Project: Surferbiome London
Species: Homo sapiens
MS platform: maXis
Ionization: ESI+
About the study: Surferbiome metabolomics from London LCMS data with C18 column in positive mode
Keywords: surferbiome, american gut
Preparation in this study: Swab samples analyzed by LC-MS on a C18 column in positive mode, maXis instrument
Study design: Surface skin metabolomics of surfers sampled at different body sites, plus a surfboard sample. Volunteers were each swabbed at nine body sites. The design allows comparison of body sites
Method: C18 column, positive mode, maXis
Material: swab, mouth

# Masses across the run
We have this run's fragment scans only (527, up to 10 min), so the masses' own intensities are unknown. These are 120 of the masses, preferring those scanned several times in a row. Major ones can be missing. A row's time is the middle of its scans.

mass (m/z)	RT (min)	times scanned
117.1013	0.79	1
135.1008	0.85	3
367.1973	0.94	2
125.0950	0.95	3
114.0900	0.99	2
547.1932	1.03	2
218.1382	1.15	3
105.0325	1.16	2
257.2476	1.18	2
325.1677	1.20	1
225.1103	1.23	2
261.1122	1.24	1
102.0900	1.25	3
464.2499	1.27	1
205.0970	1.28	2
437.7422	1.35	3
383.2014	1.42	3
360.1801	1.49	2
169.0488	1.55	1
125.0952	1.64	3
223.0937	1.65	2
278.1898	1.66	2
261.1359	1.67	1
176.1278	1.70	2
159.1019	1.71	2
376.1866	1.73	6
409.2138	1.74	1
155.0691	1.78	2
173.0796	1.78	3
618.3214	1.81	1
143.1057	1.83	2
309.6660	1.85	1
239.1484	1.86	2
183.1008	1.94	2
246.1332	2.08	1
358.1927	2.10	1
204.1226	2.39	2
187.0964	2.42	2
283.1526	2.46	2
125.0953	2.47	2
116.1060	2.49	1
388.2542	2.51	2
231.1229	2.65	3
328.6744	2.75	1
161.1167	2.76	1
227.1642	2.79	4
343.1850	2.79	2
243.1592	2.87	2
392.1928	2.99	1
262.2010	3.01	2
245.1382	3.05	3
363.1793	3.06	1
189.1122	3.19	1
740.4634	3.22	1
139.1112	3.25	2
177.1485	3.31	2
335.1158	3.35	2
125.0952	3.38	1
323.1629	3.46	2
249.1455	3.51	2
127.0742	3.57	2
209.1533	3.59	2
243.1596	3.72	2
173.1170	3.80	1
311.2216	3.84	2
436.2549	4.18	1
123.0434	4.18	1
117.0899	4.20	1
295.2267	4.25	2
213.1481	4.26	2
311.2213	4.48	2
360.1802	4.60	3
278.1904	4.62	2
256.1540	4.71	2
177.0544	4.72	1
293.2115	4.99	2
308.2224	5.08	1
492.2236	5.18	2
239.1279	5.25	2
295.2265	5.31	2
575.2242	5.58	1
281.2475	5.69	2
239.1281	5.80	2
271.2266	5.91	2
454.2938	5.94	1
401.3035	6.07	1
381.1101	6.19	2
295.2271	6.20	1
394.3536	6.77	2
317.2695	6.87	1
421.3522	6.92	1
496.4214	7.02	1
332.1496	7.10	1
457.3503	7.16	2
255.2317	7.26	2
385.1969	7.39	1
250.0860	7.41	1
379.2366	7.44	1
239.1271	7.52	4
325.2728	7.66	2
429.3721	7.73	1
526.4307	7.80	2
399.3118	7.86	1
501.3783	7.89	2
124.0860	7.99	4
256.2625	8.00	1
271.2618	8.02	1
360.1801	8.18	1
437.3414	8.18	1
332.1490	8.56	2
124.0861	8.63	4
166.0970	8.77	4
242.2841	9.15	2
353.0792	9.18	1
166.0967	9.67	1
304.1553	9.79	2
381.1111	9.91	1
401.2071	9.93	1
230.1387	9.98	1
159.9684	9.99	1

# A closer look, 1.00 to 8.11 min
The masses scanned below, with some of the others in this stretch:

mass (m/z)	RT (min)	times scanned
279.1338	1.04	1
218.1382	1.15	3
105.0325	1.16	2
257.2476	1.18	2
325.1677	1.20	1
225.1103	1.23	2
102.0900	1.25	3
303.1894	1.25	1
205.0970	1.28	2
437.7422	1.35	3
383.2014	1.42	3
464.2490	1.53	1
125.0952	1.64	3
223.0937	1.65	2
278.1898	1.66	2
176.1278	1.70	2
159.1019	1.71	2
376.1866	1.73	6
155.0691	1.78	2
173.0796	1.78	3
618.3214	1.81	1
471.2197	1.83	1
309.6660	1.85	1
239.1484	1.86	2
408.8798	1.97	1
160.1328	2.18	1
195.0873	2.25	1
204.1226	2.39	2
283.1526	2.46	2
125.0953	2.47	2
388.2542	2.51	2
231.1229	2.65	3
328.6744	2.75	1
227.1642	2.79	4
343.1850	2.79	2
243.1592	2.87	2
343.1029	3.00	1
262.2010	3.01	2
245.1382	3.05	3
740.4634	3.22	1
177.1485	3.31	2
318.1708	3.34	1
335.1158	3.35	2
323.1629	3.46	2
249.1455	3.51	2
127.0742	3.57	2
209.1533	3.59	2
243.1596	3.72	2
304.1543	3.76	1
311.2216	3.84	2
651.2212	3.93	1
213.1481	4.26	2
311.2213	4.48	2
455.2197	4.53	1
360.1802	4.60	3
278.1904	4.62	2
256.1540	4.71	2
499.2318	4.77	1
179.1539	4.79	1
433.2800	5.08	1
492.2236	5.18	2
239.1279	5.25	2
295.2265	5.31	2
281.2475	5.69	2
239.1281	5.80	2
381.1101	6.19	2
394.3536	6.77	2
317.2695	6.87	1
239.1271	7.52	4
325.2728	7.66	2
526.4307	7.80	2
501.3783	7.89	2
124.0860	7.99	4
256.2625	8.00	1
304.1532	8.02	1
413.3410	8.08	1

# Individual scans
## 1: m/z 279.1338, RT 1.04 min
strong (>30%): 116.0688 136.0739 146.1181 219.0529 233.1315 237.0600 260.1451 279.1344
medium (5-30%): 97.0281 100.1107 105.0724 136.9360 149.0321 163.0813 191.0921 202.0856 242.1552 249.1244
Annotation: Best ion formula, uncertain: C14H19N2O4+. This spectrum alone may not be enough to confirm it.

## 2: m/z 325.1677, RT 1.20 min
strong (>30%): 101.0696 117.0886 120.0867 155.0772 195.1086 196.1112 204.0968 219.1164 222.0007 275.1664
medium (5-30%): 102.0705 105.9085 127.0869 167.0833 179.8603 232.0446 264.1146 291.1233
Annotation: Low-mass fragments fit 127.0869 C6H11N2O+, 101.0696 C4H9N2O+.

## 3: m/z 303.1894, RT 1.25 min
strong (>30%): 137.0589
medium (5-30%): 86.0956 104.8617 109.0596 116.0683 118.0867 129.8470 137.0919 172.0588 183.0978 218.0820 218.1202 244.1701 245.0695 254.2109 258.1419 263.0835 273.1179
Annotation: Low-mass fragments fit 118.0867 C5H12NO2+, 86.0956 C5H12N+.

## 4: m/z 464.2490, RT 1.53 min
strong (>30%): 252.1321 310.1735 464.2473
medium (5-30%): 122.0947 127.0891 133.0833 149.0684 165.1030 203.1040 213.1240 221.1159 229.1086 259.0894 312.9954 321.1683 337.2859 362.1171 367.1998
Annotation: Best ion formula, uncertain: C21H38NO10+. This spectrum alone may not be enough to confirm it.

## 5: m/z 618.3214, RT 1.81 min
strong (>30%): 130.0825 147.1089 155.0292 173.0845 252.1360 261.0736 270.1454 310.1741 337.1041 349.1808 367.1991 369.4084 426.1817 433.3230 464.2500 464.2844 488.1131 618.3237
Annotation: Best ion formula, uncertain: C29H44N7O8+. This scan alone may not settle the call. Confidence 0.56.
Annotated peaks:
  155.0292 = C2H7N2O6+
  270.1454 = C13H16N7+
  310.1741 = C15H24N3O4+
  349.1808 = C12H25N6O6+
  367.1991 = C22H27N2O3+
  426.1817 = C26H24N3O3+
  464.2844 = C23H38N5O5+
  618.3237 = precursor

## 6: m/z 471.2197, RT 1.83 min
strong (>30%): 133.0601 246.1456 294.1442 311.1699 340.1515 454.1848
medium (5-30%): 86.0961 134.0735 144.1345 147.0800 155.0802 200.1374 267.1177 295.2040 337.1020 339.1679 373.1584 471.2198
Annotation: Low-mass fragments fit 86.0961 C5H12N+.

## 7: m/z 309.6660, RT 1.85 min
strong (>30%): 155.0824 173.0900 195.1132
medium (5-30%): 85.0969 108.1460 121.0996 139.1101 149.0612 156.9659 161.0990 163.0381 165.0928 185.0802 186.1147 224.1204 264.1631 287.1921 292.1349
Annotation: Unassigned.

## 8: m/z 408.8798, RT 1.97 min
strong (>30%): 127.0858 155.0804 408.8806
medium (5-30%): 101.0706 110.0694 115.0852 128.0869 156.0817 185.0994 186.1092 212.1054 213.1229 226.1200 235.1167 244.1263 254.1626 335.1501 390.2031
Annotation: Low-mass fragments fit 115.0852 C5H11N2O+, 101.0706 C4H9N2O+.

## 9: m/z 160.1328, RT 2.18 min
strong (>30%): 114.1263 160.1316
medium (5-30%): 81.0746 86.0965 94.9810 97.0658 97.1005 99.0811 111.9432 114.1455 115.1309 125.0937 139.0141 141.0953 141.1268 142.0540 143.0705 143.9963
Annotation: Best ion formula, uncertain: C8H18NO2+.

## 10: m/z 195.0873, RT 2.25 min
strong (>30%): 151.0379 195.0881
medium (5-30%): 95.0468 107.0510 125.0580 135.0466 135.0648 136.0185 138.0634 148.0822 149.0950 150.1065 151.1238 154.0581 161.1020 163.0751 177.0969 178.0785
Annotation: Precursor loses C2H4O2 to 135.0648.

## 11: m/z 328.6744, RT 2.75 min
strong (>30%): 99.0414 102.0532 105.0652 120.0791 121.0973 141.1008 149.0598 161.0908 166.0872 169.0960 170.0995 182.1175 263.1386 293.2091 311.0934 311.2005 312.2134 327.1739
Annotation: Low-mass fragments fit 105.0652 C3H9N2O2+.

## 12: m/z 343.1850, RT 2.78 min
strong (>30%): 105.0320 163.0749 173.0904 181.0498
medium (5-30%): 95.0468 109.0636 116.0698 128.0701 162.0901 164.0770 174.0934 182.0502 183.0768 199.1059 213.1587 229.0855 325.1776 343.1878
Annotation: Formula candidates: C16H27N2O6+, score 0.41. Low-mass fragments fit 116.0698 C5H10NO2+.

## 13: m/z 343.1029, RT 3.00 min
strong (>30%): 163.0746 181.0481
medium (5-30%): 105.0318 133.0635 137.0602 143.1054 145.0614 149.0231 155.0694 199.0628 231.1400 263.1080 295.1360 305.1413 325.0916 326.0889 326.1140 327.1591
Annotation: Best ion formula, uncertain: C15H19O9+. This scan alone may not settle the call. Confidence 0.78.
Annotated peaks:
  133.0635 = C9H9O+
  143.1054 = C8H15O2+
  149.0231 = C8H5O3+
  155.0694 = C8H11O3+
  163.0746 = C10H11O2+
  181.0481 = C9H9O4+
  325.0916 = C15H17O8+ (loss of H2O)

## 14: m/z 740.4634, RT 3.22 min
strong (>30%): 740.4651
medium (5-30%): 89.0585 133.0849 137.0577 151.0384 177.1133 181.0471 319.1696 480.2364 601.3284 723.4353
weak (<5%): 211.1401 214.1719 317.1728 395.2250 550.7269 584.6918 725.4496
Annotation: Precursor loses NH3 to 723.4353. Low-mass fragments fit 89.0585 C4H9O2+.

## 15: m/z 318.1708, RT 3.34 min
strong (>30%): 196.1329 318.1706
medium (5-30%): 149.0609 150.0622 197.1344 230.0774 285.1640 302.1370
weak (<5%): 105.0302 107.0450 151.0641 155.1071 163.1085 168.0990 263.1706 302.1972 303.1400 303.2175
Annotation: Best ion formula, uncertain: C18H24NO4+. Confidence 0.85. Likely class: Benzene and substituted derivatives.
Annotated peaks:
  196.1329 = C11H18NO2+
  302.1370 = C17H20NO4+ (loss of CH4)
  318.1706 = precursor

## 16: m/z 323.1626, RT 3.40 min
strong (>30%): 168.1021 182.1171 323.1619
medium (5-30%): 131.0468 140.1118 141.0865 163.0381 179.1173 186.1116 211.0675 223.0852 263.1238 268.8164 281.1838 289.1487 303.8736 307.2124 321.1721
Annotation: No annotation.

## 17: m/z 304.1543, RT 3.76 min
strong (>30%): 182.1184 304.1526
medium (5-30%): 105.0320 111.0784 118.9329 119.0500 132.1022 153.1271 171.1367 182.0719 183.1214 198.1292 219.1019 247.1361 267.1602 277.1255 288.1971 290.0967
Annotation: Best ion formula, uncertain: C17H22NO4+.

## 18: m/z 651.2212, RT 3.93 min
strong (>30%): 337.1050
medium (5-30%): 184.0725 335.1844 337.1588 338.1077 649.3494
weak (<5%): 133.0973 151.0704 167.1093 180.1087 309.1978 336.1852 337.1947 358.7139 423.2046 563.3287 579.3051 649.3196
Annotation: Best ion formula, uncertain: C36H36NaO10+. Confidence 0.63.
Annotated peaks:
  335.1844 = C19H27O5+

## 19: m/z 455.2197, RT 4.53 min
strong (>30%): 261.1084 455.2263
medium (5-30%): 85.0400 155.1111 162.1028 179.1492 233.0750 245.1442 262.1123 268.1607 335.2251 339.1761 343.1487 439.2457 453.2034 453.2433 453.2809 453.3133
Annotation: Low-mass fragments fit 85.0400 C3H5N2O+.

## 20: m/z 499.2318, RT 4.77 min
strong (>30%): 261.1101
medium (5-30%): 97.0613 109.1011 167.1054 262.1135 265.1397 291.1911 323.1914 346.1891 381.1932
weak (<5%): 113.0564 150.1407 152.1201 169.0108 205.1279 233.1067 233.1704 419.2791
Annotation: Best ion formula, uncertain: C26H36NaO8+. Confidence 0.57.
Annotated peaks:
  97.0613 = C4H10NaO+
  109.1011 = C8H13+
  113.0564 = C4H10NaO2+
  167.1054 = C10H15O2+
  169.0108 = C5H6NaO5+
  265.1397 = C13H22NaO4+
  291.1911 = C16H28NaO3+

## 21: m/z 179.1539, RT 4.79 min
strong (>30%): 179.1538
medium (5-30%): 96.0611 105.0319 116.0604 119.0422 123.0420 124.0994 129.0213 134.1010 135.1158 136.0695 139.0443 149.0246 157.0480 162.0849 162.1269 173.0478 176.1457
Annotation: Best ion formula, uncertain: C11H19N2+. This spectrum alone may not be enough to confirm it.

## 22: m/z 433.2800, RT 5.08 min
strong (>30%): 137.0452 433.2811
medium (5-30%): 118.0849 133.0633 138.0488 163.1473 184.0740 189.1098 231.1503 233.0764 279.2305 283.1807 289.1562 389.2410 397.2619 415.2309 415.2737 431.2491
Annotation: Low-mass fragments fit 163.1473 C12H19+, 118.0849 C5H12NO2+.

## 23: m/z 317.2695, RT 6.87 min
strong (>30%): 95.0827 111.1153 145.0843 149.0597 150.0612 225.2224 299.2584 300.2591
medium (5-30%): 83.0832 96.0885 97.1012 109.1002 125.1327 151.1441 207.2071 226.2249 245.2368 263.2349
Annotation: Likely formula C18H36O4 ([M+H]+, ion C18H37O4+). Much of the strong signal is not assigned to this ion.

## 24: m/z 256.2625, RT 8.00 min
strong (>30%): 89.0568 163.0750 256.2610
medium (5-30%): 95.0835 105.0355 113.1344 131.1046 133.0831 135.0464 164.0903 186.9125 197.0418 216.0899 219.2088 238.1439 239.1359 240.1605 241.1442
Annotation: Best ion formula, uncertain: C16H34NO+. This scan alone may not settle the call. Much of the strong signal is not assigned to this ion.

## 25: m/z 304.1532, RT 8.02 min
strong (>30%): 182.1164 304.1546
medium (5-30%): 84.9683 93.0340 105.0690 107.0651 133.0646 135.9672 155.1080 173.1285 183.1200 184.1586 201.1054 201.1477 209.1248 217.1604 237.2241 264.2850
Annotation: Low-mass fragments fit 105.0690 C8H9+, 93.0340 C6H5O+.

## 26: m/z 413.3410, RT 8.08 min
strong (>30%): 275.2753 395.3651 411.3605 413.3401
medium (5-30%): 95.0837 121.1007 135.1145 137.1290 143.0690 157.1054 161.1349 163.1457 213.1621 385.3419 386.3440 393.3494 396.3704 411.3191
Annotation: Best ion formula, uncertain: C28H45O2+. Much of the strong signal is not assigned to this ion.

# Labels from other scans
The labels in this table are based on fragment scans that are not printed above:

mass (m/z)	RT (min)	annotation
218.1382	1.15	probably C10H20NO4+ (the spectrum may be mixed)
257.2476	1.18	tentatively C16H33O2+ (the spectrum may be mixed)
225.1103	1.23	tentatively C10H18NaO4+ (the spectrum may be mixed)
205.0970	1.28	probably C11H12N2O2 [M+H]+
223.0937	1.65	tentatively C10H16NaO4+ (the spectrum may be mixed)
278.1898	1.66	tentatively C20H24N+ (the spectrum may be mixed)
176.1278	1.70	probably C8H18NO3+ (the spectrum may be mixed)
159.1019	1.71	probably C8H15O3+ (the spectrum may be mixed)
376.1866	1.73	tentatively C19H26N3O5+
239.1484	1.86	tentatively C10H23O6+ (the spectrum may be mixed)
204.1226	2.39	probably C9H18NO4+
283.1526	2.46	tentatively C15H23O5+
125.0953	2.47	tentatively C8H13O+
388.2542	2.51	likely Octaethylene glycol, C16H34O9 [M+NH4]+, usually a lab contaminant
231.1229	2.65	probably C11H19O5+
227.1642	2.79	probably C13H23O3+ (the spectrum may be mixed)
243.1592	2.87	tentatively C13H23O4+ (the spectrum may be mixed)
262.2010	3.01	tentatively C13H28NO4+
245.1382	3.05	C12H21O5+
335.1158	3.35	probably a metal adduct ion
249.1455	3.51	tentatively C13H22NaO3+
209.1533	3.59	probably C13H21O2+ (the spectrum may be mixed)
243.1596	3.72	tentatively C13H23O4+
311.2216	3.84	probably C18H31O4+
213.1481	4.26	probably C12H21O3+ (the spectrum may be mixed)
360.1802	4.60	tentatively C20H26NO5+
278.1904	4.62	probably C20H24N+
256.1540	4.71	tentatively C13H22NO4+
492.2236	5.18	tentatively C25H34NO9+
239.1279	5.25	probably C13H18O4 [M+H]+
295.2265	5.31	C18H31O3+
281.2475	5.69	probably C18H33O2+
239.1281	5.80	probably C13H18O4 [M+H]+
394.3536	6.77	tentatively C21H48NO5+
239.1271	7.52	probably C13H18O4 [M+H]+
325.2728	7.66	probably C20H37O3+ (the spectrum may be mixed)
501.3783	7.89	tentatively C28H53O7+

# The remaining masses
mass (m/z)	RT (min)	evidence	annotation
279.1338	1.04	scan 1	tentatively C14H19N2O4+
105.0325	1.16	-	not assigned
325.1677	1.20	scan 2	not assigned
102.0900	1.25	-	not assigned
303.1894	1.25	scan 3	not assigned
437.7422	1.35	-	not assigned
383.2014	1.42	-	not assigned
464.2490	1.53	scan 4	tentatively C21H38NO10+
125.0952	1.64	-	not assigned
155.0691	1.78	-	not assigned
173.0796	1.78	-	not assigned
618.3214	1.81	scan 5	tentatively C29H44N7O8+
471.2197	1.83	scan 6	not assigned
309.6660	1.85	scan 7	not assigned
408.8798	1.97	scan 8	not assigned
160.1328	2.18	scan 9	tentatively C8H18NO2+
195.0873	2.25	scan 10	not assigned
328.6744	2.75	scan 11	not assigned
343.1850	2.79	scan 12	not assigned
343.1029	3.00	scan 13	tentatively C15H19O9+
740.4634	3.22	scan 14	not assigned
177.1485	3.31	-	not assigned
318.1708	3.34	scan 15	tentatively C18H24NO4+
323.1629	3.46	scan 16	not assigned
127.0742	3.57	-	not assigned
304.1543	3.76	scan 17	tentatively C17H22NO4+
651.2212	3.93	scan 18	tentatively C36H36NaO10+
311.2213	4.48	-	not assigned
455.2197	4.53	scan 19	not assigned
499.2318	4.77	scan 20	tentatively C26H36NaO8+
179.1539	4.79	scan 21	tentatively C11H19N2+
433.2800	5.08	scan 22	not assigned
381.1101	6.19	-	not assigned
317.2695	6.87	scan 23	probably C18H36O4 [M+H]+ (the spectrum may be mixed)
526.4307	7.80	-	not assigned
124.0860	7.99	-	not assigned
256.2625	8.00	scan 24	tentatively C16H34NO+ (the spectrum may be mixed)
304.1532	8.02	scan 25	not assigned
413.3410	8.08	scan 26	tentatively C28H45O2+ (the spectrum may be mixed)